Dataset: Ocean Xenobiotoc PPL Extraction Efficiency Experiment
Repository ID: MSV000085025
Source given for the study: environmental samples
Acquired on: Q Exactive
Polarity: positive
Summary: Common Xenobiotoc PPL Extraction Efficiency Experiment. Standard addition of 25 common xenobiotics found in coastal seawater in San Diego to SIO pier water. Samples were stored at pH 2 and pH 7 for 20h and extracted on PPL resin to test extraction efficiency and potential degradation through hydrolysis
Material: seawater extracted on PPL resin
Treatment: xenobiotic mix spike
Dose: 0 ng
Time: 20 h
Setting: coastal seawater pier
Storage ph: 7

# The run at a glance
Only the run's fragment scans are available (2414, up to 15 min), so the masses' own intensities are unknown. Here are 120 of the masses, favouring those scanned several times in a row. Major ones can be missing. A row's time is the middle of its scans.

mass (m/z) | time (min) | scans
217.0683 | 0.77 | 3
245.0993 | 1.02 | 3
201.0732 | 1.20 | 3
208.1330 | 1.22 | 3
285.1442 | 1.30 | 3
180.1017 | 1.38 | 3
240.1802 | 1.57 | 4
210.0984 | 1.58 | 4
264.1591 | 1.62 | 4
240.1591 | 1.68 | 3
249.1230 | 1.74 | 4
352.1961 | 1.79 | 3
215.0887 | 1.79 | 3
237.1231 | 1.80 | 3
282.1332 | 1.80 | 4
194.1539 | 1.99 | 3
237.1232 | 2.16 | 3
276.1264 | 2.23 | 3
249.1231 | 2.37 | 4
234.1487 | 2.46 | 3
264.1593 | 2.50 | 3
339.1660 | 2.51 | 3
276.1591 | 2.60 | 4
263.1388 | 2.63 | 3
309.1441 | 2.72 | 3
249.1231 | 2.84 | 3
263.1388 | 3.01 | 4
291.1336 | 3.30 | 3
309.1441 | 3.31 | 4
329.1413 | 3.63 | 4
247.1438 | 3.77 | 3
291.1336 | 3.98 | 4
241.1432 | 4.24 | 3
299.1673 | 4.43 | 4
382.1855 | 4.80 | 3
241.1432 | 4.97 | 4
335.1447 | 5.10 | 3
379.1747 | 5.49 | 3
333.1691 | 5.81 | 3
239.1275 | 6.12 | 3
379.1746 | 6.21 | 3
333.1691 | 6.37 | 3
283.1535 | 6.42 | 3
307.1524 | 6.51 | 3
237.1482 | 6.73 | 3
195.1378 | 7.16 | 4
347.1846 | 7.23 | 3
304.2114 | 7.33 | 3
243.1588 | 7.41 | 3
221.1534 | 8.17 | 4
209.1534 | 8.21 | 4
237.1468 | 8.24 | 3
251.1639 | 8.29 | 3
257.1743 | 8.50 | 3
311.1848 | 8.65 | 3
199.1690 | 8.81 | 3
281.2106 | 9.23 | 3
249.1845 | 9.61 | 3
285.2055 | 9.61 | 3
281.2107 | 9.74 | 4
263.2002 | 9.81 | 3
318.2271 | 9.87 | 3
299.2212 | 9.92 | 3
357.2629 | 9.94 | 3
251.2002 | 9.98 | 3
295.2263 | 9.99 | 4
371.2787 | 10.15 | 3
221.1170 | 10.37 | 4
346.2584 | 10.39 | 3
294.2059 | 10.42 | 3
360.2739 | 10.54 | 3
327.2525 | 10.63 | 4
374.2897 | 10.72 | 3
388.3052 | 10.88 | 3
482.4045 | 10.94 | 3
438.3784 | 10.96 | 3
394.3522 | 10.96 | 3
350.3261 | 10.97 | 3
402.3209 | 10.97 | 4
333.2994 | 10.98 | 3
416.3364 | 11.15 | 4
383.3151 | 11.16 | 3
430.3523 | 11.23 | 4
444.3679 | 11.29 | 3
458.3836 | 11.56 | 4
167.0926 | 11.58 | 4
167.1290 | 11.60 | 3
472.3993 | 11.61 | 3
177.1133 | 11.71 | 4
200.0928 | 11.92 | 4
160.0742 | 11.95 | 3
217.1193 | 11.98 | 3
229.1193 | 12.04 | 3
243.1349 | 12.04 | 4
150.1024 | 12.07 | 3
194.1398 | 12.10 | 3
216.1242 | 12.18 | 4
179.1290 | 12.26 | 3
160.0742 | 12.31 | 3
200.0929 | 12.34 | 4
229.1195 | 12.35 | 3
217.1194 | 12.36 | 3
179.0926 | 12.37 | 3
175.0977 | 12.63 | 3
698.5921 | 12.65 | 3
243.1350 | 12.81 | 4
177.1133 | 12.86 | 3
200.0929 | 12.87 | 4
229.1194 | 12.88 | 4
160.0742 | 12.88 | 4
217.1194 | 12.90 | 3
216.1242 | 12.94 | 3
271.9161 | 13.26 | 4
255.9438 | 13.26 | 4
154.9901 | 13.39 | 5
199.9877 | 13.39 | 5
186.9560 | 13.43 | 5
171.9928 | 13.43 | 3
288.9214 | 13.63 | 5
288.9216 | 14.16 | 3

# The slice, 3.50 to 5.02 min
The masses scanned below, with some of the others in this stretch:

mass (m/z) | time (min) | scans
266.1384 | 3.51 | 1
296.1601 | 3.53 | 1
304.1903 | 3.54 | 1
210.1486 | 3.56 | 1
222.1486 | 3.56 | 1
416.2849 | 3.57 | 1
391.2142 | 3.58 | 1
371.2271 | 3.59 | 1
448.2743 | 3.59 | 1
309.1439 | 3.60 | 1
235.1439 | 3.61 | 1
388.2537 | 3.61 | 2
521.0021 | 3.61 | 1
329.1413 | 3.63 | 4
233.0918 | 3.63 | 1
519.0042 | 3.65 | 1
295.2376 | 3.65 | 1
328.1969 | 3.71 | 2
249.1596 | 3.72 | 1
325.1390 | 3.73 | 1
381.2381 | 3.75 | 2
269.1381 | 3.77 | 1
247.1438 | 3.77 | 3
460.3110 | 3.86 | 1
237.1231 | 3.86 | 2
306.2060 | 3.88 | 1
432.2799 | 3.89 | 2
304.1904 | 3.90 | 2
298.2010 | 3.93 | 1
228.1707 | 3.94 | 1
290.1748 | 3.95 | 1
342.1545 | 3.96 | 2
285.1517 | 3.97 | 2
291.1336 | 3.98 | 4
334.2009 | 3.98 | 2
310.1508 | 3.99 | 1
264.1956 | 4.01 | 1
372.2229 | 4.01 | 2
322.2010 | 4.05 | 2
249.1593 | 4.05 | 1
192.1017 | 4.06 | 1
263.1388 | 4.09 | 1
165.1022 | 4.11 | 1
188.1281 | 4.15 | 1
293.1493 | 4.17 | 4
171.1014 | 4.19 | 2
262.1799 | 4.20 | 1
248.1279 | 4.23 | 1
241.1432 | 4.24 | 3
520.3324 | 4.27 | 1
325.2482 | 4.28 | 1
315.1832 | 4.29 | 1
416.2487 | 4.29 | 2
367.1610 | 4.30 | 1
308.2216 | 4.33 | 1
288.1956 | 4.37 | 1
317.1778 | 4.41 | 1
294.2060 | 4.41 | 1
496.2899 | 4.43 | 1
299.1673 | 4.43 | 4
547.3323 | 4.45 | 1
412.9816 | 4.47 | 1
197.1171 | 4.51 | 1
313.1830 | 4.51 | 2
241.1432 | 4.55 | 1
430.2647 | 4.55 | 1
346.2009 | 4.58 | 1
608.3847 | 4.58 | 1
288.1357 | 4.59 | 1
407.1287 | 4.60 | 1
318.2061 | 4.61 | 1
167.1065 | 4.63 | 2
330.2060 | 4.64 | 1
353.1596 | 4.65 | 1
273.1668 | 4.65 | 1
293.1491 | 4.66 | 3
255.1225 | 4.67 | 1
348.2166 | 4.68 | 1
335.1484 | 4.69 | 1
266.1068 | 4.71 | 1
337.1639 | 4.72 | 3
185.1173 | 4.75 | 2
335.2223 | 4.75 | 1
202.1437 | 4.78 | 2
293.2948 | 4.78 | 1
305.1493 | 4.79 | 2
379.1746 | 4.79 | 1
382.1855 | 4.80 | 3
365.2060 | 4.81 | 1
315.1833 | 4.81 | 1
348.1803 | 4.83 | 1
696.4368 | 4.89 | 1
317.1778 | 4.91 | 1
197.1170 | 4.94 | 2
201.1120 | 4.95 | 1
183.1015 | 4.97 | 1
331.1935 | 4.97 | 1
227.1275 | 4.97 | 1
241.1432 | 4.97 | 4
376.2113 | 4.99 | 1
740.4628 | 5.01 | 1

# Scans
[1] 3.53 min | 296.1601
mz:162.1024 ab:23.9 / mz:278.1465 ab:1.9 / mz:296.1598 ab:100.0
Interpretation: Ion C14H22N3O4+, likely [M+H]+ of C14H21N3O4; structure open. A better scan would help confirm this.
Peak assignments: 162.1024 = C9H12N3+ | 296.1598 = precursor
Ranked candidates for C14H21N3O4 [M+H]+: Cc1cc2nc(N)n(CC(O)C(O)C(O)CO)c2cc1C (in silico) 0.17 | other 0.83

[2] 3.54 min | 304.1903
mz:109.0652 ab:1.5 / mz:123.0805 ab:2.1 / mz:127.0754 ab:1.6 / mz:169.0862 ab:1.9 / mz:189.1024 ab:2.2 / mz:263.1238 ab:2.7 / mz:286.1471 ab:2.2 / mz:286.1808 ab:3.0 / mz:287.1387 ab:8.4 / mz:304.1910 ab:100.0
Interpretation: Ion formula C18H26NO3+; adduct and structure open. A better scan would help confirm this.

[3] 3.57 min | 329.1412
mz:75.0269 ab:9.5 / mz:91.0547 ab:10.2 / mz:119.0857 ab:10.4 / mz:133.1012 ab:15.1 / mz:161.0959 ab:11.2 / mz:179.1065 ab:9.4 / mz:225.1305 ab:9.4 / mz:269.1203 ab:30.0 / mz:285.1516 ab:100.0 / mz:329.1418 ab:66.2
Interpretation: Losses from the precursor: CO2 to 285.1516, C2H4O2 to 269.1203. Fragments with one fitting formula: 119.0857 C9H11+, 91.0547 C7H7+. No formula scored well. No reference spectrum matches.

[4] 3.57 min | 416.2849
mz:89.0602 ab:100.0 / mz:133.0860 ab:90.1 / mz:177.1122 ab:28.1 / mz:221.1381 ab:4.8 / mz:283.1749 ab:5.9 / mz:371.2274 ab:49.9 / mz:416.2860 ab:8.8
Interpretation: Ion C18H42NO9+, likely [M+NH4]+ of C18H38O9; structure open. Class: Organooxygen compounds.
Peak assignments: 89.0602 = C4H9O2+ | 177.1122 = C8H17O4+ | 221.1381 = C10H21O5+ | 283.1749 = C12H27O7+ | 371.2274 = C16H35O9+ (C2H7N lost) | 416.2860 = precursor
Ranked candidates for C18H38O9 [M+NH4]+: 3,6,9,12,15,18,21,24-octaoxahexacosan-1-ol, CCOCCOCCOCCOCCOCCOCCOCCOCCO 0.41 | other 0.59

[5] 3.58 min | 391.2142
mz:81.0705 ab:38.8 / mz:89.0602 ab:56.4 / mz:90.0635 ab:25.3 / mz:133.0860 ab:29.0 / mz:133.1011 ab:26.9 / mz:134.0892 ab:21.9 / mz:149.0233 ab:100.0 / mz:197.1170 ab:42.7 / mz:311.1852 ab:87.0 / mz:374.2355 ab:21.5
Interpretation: Fragments with one fitting formula: 149.0233 C8H5O3+, 89.0602 C4H9O2+, 81.0705 C6H9+. Often a marker: 149.0233 (phthalate), 89.0602 (polyethylene glycol unit); isomers are possible. No formula scored well. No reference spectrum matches.

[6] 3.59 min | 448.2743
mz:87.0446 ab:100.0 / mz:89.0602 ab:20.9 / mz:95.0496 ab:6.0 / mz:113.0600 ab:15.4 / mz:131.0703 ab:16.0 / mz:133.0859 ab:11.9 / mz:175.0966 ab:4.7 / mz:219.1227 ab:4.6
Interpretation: Best ion formula, uncertain: C18H42NO11+.
Peak assignments: 87.0446 = C4H7O2+ | 89.0602 = C4H9O2+ | 95.0496 = C6H7O+ | 113.0600 = C6H9O2+ | 131.0703 = C6H11O3+ | 175.0966 = C8H15O4+ | 219.1227 = C10H19O5+

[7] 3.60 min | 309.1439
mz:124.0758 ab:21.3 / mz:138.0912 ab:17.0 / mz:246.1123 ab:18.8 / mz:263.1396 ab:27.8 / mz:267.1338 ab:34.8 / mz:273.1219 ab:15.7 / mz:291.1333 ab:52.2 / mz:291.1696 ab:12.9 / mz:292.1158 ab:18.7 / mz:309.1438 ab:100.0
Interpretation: Ion formula C15H21N2O5+; adduct and structure open.
Peak assignments: 124.0758 = C7H10NO+ | 138.0912 = C8H12NO+ | 246.1123 = C14H16NO3+ (CH5NO2 lost) | 263.1396 = C14H19N2O3+ (CH2O2 lost) | 267.1338 = C13H19N2O4+ (C2H2O lost) | 309.1438 = precursor

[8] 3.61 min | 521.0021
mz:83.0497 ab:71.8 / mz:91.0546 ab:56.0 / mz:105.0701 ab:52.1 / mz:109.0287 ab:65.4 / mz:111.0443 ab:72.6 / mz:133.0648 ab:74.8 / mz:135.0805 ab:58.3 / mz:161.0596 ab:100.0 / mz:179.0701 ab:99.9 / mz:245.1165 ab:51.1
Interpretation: Fragments with one fitting formula: 135.0805 C9H11O+, 133.0648 C9H9O+, 111.0443 C6H7O2+, 109.0287 C6H5O2+, 105.0701 C8H9+, 91.0546 C7H7+, 83.0497 C5H7O+. Often a marker: 91.0546 (benzyl or tropylium); isomers are possible. No formula scored well. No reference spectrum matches.

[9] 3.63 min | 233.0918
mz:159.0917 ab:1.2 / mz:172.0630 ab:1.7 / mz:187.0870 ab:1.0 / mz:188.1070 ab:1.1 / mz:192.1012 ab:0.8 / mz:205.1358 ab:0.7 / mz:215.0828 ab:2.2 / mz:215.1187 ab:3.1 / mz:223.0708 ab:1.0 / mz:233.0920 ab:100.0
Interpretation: Ion C12H13N2O3+, likely [M+H]+ of C12H12N2O3; structure open.
Peak assignments: 159.0917 = C10H11N2+ (C2H2O3 lost) | 172.0630 = C10H8N2O+• | 187.0870 = C11H11N2O+ (CH2O2 lost) | 215.0828 = C12H11N2O2+ (H2O lost) | 233.0920 = precursor
Ranked candidates for C12H12N2O3 [M+H]+: nalidixic acid, CCn1cc(C(=O)O)c(=O)c2ccc(C)nc21 0.16 | other 0.84

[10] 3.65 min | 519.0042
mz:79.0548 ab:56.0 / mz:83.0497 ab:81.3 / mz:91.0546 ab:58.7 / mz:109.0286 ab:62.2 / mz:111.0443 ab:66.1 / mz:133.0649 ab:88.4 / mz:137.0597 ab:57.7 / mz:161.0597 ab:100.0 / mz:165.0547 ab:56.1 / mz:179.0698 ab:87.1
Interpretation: Fragments with one fitting formula: 111.0443 C6H7O2+, 109.0286 C6H5O2+, 91.0546 C7H7+, 83.0497 C5H7O+, 79.0548 C6H7+. Often a marker: 91.0546 (benzyl or tropylium); isomers are possible. No formula scored well. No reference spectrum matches.

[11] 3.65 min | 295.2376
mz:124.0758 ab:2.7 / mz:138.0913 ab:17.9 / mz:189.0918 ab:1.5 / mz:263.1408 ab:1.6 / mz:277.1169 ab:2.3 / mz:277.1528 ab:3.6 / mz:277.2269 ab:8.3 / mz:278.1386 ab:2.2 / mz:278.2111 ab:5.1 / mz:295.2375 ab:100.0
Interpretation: Best ion formula, uncertain: C17H31N2O2+.

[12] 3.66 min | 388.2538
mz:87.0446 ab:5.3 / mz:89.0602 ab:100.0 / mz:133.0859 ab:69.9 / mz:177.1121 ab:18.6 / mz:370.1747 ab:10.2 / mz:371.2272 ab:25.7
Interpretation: Likely Octaethylene glycol, OCCOCCOCCOCCOCCOCCOCCOCCO (C16H34O9, [M+NH4]+). Class: Organooxygen compounds.
Peak assignments: 87.0446 = C4H7O2+ | 89.0602 = C4H9O2+ (*CCOCCO) | 177.1121 = C8H17O4+ (*CCOCCOCCOCCO)
Ranked candidates for C16H34O9 [M+NH4]+: Octaethylene glycol, OCCOCCOCCOCCOCCOCCOCCOCCO 0.89 | other 0.11

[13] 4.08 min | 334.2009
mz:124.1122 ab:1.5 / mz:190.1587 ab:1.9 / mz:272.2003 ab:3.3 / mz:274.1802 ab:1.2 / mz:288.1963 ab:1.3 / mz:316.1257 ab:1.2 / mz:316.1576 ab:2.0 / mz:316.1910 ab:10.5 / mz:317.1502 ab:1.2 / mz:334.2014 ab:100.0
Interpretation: Ion C19H28NO4+, likely [M+H]+ of C19H27NO4; structure open.
Peak assignments: 124.1122 = C8H14N+ | 190.1587 = C13H20N+ | 274.1802 = C17H24NO2+ (C2H4O2 lost) | 288.1963 = C18H26NO2+ (CH2O2 lost) | 316.1910 = C19H26NO3+ (H2O lost) | 334.2014 = precursor

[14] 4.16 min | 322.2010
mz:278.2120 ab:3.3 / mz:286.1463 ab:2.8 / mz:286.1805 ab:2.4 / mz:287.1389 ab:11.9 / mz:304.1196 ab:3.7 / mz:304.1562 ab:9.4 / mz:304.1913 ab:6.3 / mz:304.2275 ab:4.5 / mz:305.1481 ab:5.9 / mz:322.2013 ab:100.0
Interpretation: Ion formula C18H28NO4+; adduct and structure open. A better scan would help confirm this.

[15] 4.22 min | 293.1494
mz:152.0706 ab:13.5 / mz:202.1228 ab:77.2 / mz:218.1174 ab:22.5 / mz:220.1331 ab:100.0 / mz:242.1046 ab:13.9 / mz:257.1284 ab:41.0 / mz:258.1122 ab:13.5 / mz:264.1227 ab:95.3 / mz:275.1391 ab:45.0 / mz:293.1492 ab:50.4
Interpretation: Ion C15H21N2O4+, likely [M+H]+ of C15H20N2O4; structure open.
Peak assignments: 152.0706 = C8H10NO2+ | 202.1228 = C13H16NO+ (C2H5NO3 lost) | 218.1174 = C13H16NO2+ (C2H5NO2 lost) | 220.1331 = C13H18NO2+ (C2H3NO2 lost) | 242.1046 = C14H14N2O2+• | 257.1284 = C15H17N2O2+ (2 H2O lost) | 258.1122 = C15H16NO3+ (H2O + NH3 lost) | 264.1227 = C14H18NO4+ (CH3N lost) | 275.1391 = C15H19N2O3+ (H2O lost) | 293.1492 = precursor

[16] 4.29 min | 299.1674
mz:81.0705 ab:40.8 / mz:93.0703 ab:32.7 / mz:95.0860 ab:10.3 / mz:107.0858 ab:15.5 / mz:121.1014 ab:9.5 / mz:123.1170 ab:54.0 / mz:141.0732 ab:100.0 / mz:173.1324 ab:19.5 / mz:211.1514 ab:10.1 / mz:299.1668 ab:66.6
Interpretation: Best ion formula, uncertain: C16H27O3S+. A better scan would help confirm this.
Peak assignments: 81.0705 = C6H9+ | 93.0703 = C7H9+ | 95.0860 = C7H11+ | 107.0858 = C8H11+ | 123.1170 = C9H15+ | 141.0732 = C8H13S+ | 173.1324 = C13H17+ | 211.1514 = C13H23S+ (C3H4O3 lost) | 299.1668 = precursor

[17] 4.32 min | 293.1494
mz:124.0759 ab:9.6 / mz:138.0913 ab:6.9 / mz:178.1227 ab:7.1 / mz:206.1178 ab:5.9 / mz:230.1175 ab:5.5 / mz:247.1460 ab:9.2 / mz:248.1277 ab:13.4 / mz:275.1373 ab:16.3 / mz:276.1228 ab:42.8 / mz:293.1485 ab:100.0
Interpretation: Losses from the precursor: NH3 to 276.1228, CH2O2 to 247.1460. Fragments with one fitting formula: 138.0913 C8H12NO+, 124.0759 C7H10NO+. No formula scored well. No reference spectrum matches.

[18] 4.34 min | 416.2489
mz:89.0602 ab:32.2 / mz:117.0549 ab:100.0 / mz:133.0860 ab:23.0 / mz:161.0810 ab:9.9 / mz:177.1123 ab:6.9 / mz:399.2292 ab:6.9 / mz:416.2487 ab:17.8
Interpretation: [M+NH4]+ of C17H34O10; a weak lead is COC(=O)COCCOCCOCCOCCOCCOCCOCCO or something close to it. Class: Carboxylic acids and derivatives.
Peak assignments: 89.0602 = C4H9O2+ | 117.0549 = C5H9O3+ | 161.0810 = C7H13O4+ | 177.1123 = C8H17O4+ | 416.2487 = precursor
Ranked candidates for C17H34O10 [M+NH4]+: COC(=O)COCCOCCOCCOCCOCCOCCOCCO 0.38 | other 0.62

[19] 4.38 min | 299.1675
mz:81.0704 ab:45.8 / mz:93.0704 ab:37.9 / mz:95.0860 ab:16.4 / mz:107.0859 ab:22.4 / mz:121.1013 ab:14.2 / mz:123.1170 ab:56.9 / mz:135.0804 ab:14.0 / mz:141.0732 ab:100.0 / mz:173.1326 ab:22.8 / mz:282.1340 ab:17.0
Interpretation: Tentative formulas, best first: C16H27O3S+ 0.65. Assuming C16H27O3S+: fragment formulas: 173.1326 C13H17+, 141.0732 C8H13S+, 135.0804 C9H11O+, 123.1170 C9H15+, 107.0859 C8H11+, 95.0860 C7H11+, 93.0704 C7H9+, 81.0704 C6H9+. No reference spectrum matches.

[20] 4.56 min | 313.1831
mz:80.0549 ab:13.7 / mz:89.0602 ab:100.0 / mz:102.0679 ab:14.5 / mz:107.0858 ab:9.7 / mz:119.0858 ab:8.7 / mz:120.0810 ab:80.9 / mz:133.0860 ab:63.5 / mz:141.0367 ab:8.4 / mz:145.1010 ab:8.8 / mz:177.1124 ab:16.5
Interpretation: Fragments with one fitting formula: 119.0858 C9H11+, 107.0858 C8H11+, 89.0602 C4H9O2+. Often a marker: 89.0602 (polyethylene glycol unit); isomers are possible. No formula scored well. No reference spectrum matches.

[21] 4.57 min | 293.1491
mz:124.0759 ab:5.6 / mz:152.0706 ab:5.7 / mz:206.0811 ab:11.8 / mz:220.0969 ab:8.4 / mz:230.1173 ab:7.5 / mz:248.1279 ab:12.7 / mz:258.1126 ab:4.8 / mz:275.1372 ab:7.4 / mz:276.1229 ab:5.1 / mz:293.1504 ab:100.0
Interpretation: Ion formula C15H21N2O4+; adduct and structure open. A better scan would help confirm this.
Peak assignments: 124.0759 = C7H10NO+ | 152.0706 = C8H10NO2+ | 206.0811 = C11H12NO3+ (C4H9NO lost) | 220.0969 = C12H14NO3+ (C3H7NO lost) | 230.1173 = C14H16NO2+ (CH5NO2 lost) | 248.1279 = C14H18NO3+ (CH3NO lost) | 258.1126 = C15H16NO3+ (H2O + NH3 lost) | 276.1229 = C15H18NO4+ (NH3 lost) | 293.1504 = precursor

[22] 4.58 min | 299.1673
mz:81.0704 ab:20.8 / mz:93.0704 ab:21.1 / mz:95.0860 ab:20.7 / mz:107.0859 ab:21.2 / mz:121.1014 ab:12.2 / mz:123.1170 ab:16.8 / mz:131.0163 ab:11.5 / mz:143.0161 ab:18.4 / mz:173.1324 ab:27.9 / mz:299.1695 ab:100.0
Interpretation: Best ion formula, uncertain: C16H27O3S+.
Peak assignments: 81.0704 = C6H9+ | 93.0704 = C7H9+ | 95.0860 = C7H11+ | 107.0859 = C8H11+ | 123.1170 = C9H15+ | 131.0163 = C5H7O2S+ | 143.0161 = C6H7O2S+ | 173.1324 = C13H17+ | 299.1695 = precursor

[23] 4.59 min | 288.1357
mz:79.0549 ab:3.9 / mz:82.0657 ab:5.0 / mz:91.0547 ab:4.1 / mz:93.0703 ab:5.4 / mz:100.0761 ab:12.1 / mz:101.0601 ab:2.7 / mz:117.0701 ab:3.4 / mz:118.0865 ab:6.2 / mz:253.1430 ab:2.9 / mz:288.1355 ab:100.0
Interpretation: Fragments with one fitting formula: 118.0865 C5H12NO2+, 117.0701 C9H9+, 101.0601 C5H9O2+, 100.0761 C5H10NO+, 93.0703 C7H9+, 91.0547 C7H7+, 82.0657 C5H8N+, 79.0549 C6H7+. Often a marker: 91.0547 (benzyl or tropylium); isomers are possible. No formula scored well. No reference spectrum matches.

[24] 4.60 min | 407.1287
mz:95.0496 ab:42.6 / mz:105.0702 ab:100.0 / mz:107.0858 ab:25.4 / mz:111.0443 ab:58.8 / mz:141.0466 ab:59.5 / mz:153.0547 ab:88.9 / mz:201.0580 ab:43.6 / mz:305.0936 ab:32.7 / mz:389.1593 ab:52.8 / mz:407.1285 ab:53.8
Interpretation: Likely calcium adduct ion: CaC15H29NO7S+.

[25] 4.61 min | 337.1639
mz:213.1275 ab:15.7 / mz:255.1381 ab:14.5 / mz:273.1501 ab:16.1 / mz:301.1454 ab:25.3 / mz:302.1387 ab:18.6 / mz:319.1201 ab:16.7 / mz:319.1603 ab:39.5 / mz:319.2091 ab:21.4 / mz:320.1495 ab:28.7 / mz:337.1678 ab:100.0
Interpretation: Ion C18H25O6+, likely [M+H]+ of C18H24O6; structure open.
Peak assignments: 213.1275 = C15H17O+ | 255.1381 = C17H19O2+ | 273.1501 = C17H21O3+ (CH2O2 + H2O lost) | 337.1678 = precursor

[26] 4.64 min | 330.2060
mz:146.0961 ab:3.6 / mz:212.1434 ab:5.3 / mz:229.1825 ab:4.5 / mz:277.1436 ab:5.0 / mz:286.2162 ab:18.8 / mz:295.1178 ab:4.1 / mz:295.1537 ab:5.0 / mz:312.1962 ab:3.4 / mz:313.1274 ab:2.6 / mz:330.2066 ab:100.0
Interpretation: Ion C20H28NO3+, likely [M+H]+ of C20H27NO3; structure open.
Peak assignments: 146.0961 = C10H12N+ | 212.1434 = C15H18N+ | 229.1825 = C16H23N+• | 286.2162 = C19H28NO+ (CO2 lost) | 312.1962 = C20H26NO2+ (H2O lost) | 330.2066 = precursor

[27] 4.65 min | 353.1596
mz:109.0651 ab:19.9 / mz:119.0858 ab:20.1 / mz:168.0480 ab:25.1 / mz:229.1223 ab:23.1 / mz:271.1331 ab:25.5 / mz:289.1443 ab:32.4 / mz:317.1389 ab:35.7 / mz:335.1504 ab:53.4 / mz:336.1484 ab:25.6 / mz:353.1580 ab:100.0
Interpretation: Losses from the precursor: H2O to 335.1504, 2 H2O to 317.1389, CH2O2 + H2O to 289.1443. Tentative formulas, best first: C18H25O7+ 0.89. Top candidate: [M+H]+ of C18H24O7. Assuming C18H25O7+: fragment formulas: 335.1504 C18H23O6+, 317.1389 C18H21O5+, 289.1443 C17H21O4+, 271.1331 C17H19O3+, 229.1223 C15H17O2+, 119.0858 C9H11+, 109.0651 C7H9O+. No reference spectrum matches.

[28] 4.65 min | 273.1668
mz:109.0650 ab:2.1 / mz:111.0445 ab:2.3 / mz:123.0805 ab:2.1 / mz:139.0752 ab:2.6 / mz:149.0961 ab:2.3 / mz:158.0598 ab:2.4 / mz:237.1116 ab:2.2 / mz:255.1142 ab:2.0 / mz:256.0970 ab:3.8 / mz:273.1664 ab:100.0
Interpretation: Ion C12H26NaO5+, likely [M+Na]+ of C12H26O5; structure open. Class: Organooxygen compounds. Another ion of the same compound would help confirm this.
Peak assignments: 109.0650 = C7H9O+ | 111.0445 = C6H7O2+ | 139.0752 = C8H11O2+ | 149.0961 = C10H13O+ | 273.1664 = precursor

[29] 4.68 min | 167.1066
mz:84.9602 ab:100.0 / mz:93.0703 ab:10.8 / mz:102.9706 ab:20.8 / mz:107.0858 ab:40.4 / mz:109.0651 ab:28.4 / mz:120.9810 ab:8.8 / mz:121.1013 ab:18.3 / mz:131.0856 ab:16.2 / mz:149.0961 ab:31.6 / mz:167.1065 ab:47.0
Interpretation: Ion formula C10H15O2+; adduct and structure open. May be an in-source fragment.
Peak assignments: 93.0703 = C7H9+ (C3H6O2 lost) | 107.0858 = C8H11+ (C2H4O2 lost) | 109.0651 = C7H9O+ (C3H6O lost) | 131.0856 = C10H11+ (2 H2O lost) | 149.0961 = C10H13O+ (H2O lost) | 167.1065 = precursor

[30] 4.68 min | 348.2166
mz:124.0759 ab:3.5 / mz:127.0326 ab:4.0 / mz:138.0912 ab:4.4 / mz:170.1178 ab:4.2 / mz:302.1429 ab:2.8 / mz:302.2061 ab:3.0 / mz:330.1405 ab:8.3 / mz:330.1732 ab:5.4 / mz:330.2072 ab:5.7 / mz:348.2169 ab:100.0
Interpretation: Ion formula C20H30NO4+; adduct and structure open.
Peak assignments: 124.0759 = C7H10NO+ | 138.0912 = C8H12NO+ | 170.1178 = C9H16NO2+ | 330.2072 = C20H28NO3+ (H2O lost) | 348.2169 = precursor

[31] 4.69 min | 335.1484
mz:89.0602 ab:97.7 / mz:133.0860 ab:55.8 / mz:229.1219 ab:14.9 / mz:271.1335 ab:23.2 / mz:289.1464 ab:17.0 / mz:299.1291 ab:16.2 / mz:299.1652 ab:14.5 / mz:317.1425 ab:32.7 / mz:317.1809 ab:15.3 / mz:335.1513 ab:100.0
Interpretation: Ion C18H23O6+, likely [M+H]+ of C18H22O6; structure open.
Peak assignments: 89.0602 = C4H9O2+ | 229.1219 = C15H17O2+ | 271.1335 = C17H19O3+ (CH2O2 + H2O lost) | 299.1291 = C18H19O4+ (2 H2O lost) | 335.1513 = precursor

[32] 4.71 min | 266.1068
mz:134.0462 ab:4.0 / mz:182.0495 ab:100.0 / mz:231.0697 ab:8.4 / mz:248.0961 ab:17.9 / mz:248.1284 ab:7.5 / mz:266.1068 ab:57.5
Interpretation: Likely CSc1nc(NCC=C(C)CO)c2[nH]cnc2n1 (C11H15N5OS, [M+H]+). Class: Imidazopyrimidines.
Peak assignments: 134.0462 = C5H4N5+ | 182.0495 = C6H8N5S+ (*Nc1nc(SC)nc2nc[nH]c12) | 231.0697 = C11H11N4S+ (H2O + NH3 lost) | 248.0961 = C11H14N5S+ (H2O lost) | 266.1068 = precursor
Ranked candidates for C11H15N5OS [M+H]+: CSc1nc(NCC=C(C)CO)c2[nH]cnc2n1 0.78 | other 0.22

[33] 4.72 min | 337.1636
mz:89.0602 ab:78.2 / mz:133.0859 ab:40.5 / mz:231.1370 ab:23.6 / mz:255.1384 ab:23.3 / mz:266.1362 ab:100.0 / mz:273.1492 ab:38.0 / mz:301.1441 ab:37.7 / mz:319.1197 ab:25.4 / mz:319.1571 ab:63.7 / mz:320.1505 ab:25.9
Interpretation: Losses from the precursor: 2 H2O to 301.1441, CH2O2 + H2O to 273.1492. Fragments with one fitting formula: 89.0602 C4H9O2+. Often a marker: 89.0602 (polyethylene glycol unit); isomers are possible. No formula scored well. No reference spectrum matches.

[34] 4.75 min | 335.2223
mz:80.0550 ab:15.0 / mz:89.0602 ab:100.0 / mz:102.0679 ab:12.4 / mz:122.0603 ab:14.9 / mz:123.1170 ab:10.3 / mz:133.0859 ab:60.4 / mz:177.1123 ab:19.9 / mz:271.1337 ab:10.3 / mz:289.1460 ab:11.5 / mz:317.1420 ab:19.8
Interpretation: Ion C20H31O4+, likely [M+H]+ of C20H30O4; structure open.
Peak assignments: 123.1170 = C9H15+

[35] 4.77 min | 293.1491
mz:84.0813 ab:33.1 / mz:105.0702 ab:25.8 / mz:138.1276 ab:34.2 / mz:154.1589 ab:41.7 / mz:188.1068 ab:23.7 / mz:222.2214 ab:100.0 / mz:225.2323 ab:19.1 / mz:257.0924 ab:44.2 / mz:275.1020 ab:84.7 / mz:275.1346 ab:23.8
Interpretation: Fragments with one fitting formula: 138.1276 C9H16N+, 105.0702 C8H9+, 84.0813 C5H10N+. Often a marker: 84.0813 (lysine or pipecolate immonium); isomers are possible. No formula scored well. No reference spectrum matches.

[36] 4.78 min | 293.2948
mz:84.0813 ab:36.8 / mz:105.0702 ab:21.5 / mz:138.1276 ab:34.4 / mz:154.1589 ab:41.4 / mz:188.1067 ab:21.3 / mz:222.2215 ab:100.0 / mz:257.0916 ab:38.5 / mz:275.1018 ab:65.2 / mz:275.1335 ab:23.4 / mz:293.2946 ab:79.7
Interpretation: Best ion formula, uncertain: C19H37N2+.
Peak assignments: 84.0813 = C5H10N+ | 105.0702 = C8H9+ | 138.1276 = C9H16N+ | 154.1589 = C10H20N+ | 222.2215 = C15H28N+ (C4H9N lost) | 293.2946 = precursor

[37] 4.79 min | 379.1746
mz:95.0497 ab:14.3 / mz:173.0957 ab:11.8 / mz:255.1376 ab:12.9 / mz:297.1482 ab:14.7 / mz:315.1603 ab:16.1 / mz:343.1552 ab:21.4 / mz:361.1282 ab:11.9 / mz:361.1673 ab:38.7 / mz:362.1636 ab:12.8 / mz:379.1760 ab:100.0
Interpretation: Ion C20H27O7+, likely [M+H]+ of C20H26O7; structure open.
Peak assignments: 95.0497 = C6H7O+ | 173.0957 = C12H13O+ | 255.1376 = C17H19O2+ | 315.1603 = C19H23O4+ (CH2O2 + H2O lost) | 343.1552 = C20H23O5+ (2 H2O lost) | 379.1760 = precursor

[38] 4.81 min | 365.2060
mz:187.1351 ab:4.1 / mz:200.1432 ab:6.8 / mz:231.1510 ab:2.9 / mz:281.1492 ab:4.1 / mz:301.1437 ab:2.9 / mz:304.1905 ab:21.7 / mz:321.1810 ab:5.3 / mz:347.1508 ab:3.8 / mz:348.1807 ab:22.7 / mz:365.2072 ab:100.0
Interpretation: Losses from the precursor: NH3 to 348.1807. No formula scored well. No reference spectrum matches.

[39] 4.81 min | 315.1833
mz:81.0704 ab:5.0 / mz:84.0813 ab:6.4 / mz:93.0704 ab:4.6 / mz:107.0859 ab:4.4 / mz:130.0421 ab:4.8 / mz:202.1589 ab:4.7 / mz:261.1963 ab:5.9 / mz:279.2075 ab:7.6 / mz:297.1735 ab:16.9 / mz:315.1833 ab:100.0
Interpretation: Losses from the precursor: H2O to 297.1735, HCl to 279.2075. Fragments with one fitting formula: 107.0859 C8H11+, 93.0704 C7H9+, 84.0813 C5H10N+, 81.0704 C6H9+. Often a marker: 84.0813 (lysine or pipecolate immonium); isomers are possible. Tentative formulas, best first: C16H28ClN2O2+ 0.08. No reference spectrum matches.

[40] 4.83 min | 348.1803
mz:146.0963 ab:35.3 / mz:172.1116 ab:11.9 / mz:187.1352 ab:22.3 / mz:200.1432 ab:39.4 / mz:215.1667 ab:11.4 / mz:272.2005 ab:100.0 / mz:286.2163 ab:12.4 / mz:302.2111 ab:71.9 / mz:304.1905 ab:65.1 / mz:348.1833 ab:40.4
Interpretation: Best ion formula, uncertain: C19H26NO5+.
Peak assignments: 146.0963 = C10H12N+ | 172.1116 = C12H14N+ | 187.1352 = C13H17N+• | 200.1432 = C14H18N+ | 215.1667 = C15H21N+• | 304.1905 = C18H26NO3+ (CO2 lost) | 348.1833 = precursor

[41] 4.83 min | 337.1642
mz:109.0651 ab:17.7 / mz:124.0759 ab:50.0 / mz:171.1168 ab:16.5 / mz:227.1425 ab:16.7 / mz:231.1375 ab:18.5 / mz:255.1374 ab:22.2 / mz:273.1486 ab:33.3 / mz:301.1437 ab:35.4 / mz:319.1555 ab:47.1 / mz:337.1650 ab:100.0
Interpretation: Ion C18H25O6+, likely [M+H]+ of C18H24O6; structure open.
Peak assignments: 109.0651 = C7H9O+ | 171.1168 = C13H15+ | 273.1486 = C17H21O3+ (CH2O2 + H2O lost) | 301.1437 = C18H21O4+ (2 H2O lost) | 319.1555 = C18H23O5+ (H2O lost) | 337.1650 = precursor

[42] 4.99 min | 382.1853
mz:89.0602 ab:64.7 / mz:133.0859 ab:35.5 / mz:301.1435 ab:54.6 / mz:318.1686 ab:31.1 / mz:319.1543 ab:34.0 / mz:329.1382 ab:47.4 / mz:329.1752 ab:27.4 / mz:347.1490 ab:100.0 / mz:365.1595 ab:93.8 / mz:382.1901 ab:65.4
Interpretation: Losses from the precursor: NH3 to 365.1595, H2O + NH3 to 347.1490. Tentative formulas, best first: C19H28NO7+ 0.88. Assuming C19H28NO7+: fragments: 365.1595 C19H25O7+, 347.1490 C19H23O6+, 329.1382 C19H21O5+, 319.1543 C18H23O5+, 301.1435 C18H21O4+, 89.0602 C4H9O2+. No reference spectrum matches.

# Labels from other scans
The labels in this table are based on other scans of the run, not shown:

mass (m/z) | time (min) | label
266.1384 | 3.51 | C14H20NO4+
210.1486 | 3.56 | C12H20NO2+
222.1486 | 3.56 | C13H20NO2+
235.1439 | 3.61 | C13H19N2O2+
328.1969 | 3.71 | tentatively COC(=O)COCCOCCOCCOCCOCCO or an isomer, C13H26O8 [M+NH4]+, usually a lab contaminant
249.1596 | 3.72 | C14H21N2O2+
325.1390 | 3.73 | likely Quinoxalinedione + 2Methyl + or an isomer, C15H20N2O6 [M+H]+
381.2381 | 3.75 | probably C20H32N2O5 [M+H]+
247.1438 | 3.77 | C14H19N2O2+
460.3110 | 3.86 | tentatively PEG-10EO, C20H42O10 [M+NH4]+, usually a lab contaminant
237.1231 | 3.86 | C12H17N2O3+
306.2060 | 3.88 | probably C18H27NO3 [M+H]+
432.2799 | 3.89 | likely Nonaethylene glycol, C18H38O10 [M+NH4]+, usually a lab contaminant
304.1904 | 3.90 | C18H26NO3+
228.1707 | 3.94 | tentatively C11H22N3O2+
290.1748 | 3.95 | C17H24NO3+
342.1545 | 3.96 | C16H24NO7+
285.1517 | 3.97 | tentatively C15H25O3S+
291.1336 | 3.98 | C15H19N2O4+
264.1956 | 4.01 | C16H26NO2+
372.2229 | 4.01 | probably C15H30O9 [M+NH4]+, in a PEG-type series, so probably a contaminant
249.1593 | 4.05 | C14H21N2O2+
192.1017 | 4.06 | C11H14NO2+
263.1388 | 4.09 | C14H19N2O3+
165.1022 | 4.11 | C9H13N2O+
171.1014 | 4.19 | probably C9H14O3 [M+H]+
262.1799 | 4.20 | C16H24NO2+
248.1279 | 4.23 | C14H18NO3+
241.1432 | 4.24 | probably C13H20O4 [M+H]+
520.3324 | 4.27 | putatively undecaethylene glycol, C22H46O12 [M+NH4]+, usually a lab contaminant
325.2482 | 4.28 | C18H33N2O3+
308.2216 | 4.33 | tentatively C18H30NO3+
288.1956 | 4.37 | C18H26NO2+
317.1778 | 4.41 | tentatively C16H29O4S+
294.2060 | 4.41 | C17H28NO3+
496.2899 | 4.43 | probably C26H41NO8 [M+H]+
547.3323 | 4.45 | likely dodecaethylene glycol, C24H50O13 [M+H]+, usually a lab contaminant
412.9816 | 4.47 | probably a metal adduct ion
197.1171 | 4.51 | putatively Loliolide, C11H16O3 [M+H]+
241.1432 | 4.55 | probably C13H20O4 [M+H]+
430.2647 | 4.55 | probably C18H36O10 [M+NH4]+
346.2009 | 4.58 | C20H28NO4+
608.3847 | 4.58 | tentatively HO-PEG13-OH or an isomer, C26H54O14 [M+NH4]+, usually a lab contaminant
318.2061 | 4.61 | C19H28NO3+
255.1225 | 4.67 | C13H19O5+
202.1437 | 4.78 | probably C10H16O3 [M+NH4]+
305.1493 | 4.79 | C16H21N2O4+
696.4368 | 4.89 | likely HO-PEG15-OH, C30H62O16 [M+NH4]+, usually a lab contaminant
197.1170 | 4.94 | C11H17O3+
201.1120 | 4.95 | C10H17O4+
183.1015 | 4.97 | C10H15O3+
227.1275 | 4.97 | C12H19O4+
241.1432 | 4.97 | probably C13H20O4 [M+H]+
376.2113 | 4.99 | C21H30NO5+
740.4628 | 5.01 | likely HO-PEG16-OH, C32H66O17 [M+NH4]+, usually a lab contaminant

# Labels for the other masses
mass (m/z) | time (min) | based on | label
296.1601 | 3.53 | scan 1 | probably C14H21N3O4 [M+H]+
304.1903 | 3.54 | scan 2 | probably C18H26NO3+
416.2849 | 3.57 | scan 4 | probably C18H38O9 [M+NH4]+, in a PEG-type series, so probably a contaminant
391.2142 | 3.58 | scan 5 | no label
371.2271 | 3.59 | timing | probably [M+H]+ of the molecule that gives 388.2537 (likely Octaethylene glycol), usually a lab contaminant
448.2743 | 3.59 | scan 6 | tentatively C18H42NO11+
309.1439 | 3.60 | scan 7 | C15H21N2O5+
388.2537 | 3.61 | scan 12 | likely Octaethylene glycol, C16H34O9 [M+NH4]+, usually a lab contaminant
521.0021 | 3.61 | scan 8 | no label
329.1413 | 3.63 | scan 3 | no label
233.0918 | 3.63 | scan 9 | probably C12H12N2O3 [M+H]+
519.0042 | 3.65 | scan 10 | no label
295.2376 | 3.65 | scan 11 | tentatively C17H31N2O2+
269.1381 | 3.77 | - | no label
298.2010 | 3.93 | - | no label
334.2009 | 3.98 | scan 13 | probably C19H27NO4 [M+H]+
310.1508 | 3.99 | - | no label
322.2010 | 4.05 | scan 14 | probably C18H28NO4+
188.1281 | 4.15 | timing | probably [M+NH4]+ of the molecule that gives 171.1014 (C9H14O3)
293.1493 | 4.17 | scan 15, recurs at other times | probably C15H20N2O4 [M+H]+ (perhaps background, or a peak's tail)
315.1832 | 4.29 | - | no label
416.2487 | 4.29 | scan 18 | tentatively COC(=O)COCCOCCOCCOCCOCCOCCOCCO or an isomer, C17H34O10 [M+NH4]+, usually a lab contaminant
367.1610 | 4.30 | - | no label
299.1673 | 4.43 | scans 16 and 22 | tentatively C16H27O3S+
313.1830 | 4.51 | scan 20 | no label
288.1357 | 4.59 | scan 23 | no label
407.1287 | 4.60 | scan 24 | probably a calcium adduct ion
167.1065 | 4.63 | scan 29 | C10H15O2+
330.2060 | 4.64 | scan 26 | probably C20H27NO3 [M+H]+
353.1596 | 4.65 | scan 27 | no label
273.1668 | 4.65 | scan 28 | probably C12H26O5 [M+Na]+
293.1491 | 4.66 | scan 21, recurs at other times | probably C15H21N2O4+ (perhaps background, or a peak's tail)
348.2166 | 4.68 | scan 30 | C20H30NO4+
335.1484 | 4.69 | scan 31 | probably C18H22O6 [M+H]+
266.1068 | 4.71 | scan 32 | likely CSc1nc(NCC=C(C)CO)c2[nH]cnc2n1, C11H15N5OS [M+H]+
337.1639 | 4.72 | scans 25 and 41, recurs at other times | probably C18H24O6 [M+H]+ (perhaps background, or a peak's tail)
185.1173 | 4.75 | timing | probably [M+H]+ of the molecule that gives 202.1437 (C10H16O3)
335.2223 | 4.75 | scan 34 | probably C20H30O4 [M+H]+
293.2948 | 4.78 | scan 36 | tentatively C19H37N2+
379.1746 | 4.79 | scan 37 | probably C20H26O7 [M+H]+
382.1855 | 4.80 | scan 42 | no label
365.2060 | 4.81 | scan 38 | no label
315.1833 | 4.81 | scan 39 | no label
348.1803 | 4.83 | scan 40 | tentatively C19H26NO5+
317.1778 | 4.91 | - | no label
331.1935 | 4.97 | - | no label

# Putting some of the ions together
- At 3.61 min, 2 masses probably come from one molecule, likely Octaethylene glycol (C16H34O9), usually a lab contaminant: 388.2537 [M+NH4]+ and 371.2271 [M+H]+.
- At 4.19 min, 2 masses probably come from one molecule, C9H14O3: 171.1014 [M+H]+ and 188.1281 [M+NH4]+.
- At 4.78 min, 2 masses probably come from one molecule, C10H16O3: 202.1437 [M+NH4]+ and 185.1173 [M+H]+.